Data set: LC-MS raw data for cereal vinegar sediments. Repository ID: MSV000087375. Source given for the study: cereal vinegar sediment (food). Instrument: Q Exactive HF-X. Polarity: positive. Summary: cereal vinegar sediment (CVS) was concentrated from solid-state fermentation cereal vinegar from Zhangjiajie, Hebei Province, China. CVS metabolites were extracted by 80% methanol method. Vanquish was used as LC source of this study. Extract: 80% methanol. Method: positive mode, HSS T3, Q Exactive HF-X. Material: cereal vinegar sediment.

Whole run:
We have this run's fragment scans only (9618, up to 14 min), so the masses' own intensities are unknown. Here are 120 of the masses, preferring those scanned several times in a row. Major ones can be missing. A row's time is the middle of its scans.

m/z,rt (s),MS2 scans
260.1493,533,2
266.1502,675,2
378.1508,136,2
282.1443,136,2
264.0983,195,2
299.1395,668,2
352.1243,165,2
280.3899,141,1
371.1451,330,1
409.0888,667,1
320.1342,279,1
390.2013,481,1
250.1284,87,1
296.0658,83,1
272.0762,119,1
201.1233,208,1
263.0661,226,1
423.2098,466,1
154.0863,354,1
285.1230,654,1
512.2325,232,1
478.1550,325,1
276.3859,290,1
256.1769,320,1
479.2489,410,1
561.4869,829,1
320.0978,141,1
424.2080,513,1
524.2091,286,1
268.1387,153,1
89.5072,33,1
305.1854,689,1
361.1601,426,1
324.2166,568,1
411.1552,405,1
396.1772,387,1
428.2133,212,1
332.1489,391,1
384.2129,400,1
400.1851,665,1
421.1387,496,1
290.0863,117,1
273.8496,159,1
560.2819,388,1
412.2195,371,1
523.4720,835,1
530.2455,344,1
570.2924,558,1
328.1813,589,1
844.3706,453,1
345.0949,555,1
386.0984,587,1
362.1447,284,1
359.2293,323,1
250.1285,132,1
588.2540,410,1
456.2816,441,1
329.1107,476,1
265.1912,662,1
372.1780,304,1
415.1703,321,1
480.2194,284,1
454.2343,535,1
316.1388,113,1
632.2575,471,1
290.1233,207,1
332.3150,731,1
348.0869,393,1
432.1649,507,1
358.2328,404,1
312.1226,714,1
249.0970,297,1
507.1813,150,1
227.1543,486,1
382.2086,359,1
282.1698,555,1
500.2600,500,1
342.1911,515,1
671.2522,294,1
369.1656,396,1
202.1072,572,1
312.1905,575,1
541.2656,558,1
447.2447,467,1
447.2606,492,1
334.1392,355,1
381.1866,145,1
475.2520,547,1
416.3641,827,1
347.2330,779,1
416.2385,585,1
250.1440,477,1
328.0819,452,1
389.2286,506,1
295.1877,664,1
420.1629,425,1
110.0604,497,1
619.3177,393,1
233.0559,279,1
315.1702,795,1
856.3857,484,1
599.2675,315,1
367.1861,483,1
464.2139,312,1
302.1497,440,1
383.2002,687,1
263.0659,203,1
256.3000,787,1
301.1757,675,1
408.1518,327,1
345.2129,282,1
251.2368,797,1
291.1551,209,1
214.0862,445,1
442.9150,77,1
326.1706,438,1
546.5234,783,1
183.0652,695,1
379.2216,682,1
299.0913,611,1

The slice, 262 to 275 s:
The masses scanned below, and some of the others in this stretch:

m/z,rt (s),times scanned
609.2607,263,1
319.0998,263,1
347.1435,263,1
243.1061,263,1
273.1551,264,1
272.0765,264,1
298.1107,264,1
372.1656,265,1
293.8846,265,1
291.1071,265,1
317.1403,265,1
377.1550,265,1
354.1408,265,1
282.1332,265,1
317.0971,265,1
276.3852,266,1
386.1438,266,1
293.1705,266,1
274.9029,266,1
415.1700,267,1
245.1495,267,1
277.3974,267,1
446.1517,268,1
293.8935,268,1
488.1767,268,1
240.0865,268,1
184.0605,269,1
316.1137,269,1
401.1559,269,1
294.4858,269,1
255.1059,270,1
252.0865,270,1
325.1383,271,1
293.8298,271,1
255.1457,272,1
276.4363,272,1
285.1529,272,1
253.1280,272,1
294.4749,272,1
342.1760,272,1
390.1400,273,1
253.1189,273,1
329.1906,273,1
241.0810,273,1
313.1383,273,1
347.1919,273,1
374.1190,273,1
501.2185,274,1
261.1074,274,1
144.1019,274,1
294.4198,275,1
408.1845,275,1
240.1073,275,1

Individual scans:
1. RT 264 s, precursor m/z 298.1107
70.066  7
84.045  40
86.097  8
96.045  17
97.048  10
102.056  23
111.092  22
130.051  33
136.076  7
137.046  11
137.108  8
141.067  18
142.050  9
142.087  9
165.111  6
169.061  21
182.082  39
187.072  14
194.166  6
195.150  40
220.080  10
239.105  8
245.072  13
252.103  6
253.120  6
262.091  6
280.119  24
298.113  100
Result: Losses from the precursor: 2 H2O to 262.091. Fragments with one fitting formula: 137.046 C5H5N4O+, 130.051 C5H8NO3+, 102.056 C4H8NO2+, 96.045 C5H6NO+, 84.045 C4H6NO+. Commonly read as 84.045 (glutamate or glutamine fragment), though other structures fit. Formula: undetermined. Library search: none.

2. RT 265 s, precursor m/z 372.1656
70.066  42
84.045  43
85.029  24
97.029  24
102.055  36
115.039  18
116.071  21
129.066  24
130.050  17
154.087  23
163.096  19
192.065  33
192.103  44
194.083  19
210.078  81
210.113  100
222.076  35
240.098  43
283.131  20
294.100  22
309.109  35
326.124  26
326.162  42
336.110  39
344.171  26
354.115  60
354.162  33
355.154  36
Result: Losses from the precursor: CH2O2 to 326.162, C6H10O5 to 210.113, C6H12O6 to 192.103. Ion formula probably C17H26NO8+. (p = 0.88)

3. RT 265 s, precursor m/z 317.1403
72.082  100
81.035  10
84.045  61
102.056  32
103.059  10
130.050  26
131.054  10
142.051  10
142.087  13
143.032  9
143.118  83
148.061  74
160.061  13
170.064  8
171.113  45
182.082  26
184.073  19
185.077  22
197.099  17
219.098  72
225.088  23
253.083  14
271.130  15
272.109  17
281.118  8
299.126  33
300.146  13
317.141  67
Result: Fragments with one fitting formula: 102.056 C4H8NO2+, 84.045 C4H6NO+, 72.082 C4H10N+. Commonly read as 84.045 (glutamate or glutamine fragment), though other structures fit. Formula: undetermined. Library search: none.

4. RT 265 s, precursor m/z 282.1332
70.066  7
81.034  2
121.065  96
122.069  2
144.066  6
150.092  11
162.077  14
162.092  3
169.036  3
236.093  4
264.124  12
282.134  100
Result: Composition C14H20NO5+; not identified further. (p = 1.00)

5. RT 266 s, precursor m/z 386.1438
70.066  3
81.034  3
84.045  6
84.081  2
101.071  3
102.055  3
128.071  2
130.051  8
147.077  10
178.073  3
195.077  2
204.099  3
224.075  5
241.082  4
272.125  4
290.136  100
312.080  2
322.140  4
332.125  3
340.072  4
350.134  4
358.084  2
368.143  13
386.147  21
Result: Fragments with one fitting formula: 147.077 C5H11N2O3+, 130.051 C5H8NO3+, 84.045 C4H6NO+. Formula: undetermined. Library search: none.

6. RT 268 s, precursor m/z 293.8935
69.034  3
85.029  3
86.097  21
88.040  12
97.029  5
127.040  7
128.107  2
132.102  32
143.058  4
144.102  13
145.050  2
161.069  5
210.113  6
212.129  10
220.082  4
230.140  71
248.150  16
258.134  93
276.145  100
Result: Fragments with one fitting formula: 88.040 C3H6NO2+, 86.097 C5H12N+. Commonly read as 86.097 (leucine or isoleucine immonium), though other structures fit. Formula: undetermined. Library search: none.

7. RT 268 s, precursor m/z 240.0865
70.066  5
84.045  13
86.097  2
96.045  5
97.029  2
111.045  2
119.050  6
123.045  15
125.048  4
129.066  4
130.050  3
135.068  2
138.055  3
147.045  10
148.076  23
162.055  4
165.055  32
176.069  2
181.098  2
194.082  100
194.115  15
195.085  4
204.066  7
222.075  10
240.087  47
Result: Ion C11H14NO5+, likely [M+H]+ of C11H13NO5; structure open. (p = 0.97). Likely class: Carboxylic acids and derivatives.
Structure candidates for C11H13NO5 [M+H]+, most likely first: 2-(carboxymethylamino)-3-(4-hydroxyphenyl)propanoic acid, O=C(O)CNC(Cc1ccc(O)cc1)C(=O)O, p=21% | none of these, p=79%

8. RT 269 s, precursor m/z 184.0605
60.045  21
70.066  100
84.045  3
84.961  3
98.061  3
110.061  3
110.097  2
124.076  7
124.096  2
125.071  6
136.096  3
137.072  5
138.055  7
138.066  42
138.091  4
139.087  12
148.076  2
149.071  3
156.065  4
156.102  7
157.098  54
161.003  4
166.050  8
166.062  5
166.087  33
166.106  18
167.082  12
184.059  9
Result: Ion C8H10NO4+, likely [M+H]+ of C8H9NO4; structure open.

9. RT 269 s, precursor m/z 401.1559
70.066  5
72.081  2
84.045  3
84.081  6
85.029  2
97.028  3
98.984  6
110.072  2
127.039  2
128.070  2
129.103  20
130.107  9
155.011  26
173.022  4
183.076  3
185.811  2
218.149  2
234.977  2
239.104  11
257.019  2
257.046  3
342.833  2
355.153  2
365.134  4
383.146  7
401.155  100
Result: Losses from the precursor: C6H10O5 to 239.104. Fragments with one fitting formula: 129.103 C6H13N2O+, 110.072 C5H8N3+, 84.081 C5H10N+, 84.045 C4H6NO+, 70.066 C4H8N+. Commonly read as 84.081 (lysine or pipecolate immonium), 70.066 (proline immonium), though other structures fit. Formula: undetermined. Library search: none.

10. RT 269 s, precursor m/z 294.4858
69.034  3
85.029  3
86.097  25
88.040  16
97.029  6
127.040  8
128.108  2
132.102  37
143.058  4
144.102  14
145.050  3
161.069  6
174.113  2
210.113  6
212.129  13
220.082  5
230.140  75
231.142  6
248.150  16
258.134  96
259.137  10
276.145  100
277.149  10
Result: Fragments with one fitting formula: 88.040 C3H6NO2+, 86.097 C5H12N+. Commonly read as 86.097 (leucine or isoleucine immonium), though other structures fit. Formula: undetermined. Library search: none.

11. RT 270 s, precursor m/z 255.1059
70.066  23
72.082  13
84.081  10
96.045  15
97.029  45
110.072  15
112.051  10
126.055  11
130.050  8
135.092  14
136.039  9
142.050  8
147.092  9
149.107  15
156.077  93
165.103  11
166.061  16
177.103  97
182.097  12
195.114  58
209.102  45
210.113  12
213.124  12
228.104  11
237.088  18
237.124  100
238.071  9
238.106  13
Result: Losses from the precursor: CH2O2 to 209.102. Fragments with one fitting formula: 156.077 C6H10N3O2+, 110.072 C5H8N3+, 97.029 C5H5O2+, 96.045 C5H6NO+, 70.066 C4H8N+. Commonly read as 70.066 (proline immonium), though other structures fit. Formula: undetermined. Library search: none.

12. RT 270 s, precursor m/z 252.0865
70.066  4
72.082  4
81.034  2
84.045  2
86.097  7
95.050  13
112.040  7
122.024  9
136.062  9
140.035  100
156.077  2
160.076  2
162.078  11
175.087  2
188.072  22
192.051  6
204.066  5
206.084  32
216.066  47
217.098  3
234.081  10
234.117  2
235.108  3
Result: Composition C12H14NO5+; not identified further. (p = 0.99)

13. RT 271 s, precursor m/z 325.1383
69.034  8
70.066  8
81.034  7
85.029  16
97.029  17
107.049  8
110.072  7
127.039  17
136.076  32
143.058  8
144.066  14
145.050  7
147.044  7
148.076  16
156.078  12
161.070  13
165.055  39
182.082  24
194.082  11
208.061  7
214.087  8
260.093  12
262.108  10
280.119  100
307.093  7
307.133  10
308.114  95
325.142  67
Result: Composition C15H21N2O6+; not identified further. (p = 0.99) Likely class: Carboxylic acids and derivatives.

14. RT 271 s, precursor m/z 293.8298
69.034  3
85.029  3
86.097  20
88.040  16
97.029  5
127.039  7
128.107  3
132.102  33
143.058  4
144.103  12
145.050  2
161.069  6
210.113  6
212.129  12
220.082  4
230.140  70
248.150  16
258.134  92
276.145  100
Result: Fragments with one fitting formula: 88.040 C3H6NO2+, 86.097 C5H12N+. Commonly read as 86.097 (leucine or isoleucine immonium), though other structures fit. Formula: undetermined. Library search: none.

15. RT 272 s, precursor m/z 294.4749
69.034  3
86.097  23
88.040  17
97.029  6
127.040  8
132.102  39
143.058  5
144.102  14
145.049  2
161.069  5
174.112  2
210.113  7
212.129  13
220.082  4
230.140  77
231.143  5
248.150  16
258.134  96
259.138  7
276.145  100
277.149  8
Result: Fragments with one fitting formula: 88.040 C3H6NO2+, 86.097 C5H12N+. Commonly read as 86.097 (leucine or isoleucine immonium), though other structures fit. Formula: undetermined. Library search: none.

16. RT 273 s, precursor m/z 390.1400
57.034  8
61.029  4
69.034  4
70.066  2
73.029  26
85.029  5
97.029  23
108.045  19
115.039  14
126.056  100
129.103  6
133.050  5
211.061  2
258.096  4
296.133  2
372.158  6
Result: Ion C16H24NO10+, likely [M+H]+ of C16H23NO10; structure open. (p = 0.86)

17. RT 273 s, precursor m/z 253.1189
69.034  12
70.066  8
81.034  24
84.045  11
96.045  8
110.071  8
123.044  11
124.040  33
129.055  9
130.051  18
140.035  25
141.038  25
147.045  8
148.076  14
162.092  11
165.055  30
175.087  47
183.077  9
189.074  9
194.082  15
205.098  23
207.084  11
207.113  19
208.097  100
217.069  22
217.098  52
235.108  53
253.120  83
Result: Composition C12H17N2O4+; not identified further. (p = 0.91)

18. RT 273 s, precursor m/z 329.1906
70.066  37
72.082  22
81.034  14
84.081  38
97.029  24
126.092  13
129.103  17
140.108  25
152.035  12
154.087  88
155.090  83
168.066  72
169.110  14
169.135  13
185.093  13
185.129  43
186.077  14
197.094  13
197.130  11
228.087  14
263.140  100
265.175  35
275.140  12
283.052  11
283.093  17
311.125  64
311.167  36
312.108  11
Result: Losses from the precursor: CH2O2 + H2O to 265.175. Fragments with one fitting formula: 168.066 C8H10NO3+, 154.087 C8H12NO2+, 140.108 C8H14NO+, 84.081 C5H10N+, 70.066 C4H8N+. Commonly read as 84.081 (lysine or pipecolate immonium), 70.066 (proline immonium), though other structures fit. Formula: undetermined. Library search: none.

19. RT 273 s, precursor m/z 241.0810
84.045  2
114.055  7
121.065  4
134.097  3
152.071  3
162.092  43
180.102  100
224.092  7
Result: Ion formula probably C10H13N2O5+. Possibly formed in the source. Some main peaks are unassigned, so the spectrum may be mixed.

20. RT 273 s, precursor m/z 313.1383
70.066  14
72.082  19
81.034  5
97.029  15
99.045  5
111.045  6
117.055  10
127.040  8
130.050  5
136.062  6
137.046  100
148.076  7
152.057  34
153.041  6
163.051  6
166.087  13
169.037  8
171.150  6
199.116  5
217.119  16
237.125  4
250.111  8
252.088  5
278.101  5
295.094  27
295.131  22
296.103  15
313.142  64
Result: Fragments with one fitting formula: 137.046 C5H5N4O+, 117.055 C5H9O3+, 97.029 C5H5O2+, 72.082 C4H10N+, 70.066 C4H8N+. Formula: undetermined. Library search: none.

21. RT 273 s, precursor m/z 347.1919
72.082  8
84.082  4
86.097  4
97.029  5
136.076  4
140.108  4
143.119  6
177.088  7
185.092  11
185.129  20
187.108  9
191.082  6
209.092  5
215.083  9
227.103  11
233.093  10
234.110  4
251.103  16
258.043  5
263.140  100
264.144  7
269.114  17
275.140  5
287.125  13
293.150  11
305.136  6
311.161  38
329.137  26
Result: Fragments with one fitting formula: 143.119 C7H15N2O+, 72.082 C4H10N+. Formula: undetermined. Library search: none.

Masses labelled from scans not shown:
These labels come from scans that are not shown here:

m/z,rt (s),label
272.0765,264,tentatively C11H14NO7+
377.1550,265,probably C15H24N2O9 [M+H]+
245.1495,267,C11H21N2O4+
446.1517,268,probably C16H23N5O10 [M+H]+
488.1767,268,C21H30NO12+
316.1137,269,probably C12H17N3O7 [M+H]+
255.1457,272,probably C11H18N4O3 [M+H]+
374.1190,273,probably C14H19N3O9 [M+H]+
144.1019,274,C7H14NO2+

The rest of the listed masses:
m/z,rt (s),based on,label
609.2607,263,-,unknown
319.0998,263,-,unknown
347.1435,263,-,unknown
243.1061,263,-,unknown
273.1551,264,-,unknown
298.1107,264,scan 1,unknown
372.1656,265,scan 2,tentatively C17H26NO8+
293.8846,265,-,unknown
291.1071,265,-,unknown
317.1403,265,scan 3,unknown
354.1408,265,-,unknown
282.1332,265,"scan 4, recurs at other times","C14H20NO5+ (perhaps background, or a peak's tail)"
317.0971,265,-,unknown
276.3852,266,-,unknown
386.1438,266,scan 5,unknown
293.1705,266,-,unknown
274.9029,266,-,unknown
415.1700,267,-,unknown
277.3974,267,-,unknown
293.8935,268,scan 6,unknown
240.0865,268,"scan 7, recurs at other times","probably C11H13NO5 [M+H]+ (perhaps background, or a peak's tail)"
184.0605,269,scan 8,probably C8H9NO4 [M+H]+
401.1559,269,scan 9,unknown
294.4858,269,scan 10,unknown
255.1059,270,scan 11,unknown
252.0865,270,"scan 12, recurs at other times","C12H14NO5+ (perhaps background, or a peak's tail)"
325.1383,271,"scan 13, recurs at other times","C15H21N2O6+ (perhaps background, or a peak's tail)"
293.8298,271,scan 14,unknown
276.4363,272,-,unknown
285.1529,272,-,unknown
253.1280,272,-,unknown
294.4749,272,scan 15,unknown
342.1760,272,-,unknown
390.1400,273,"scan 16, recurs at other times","probably C16H23NO10 [M+H]+ (perhaps background, or a peak's tail)"
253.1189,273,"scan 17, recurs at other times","C12H17N2O4+ (perhaps background, or a peak's tail)"
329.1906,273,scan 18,unknown
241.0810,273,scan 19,tentatively C10H13N2O5+ (the spectrum may be mixed)
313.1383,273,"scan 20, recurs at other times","unknown (perhaps background, or a peak's tail)"
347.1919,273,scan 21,unknown
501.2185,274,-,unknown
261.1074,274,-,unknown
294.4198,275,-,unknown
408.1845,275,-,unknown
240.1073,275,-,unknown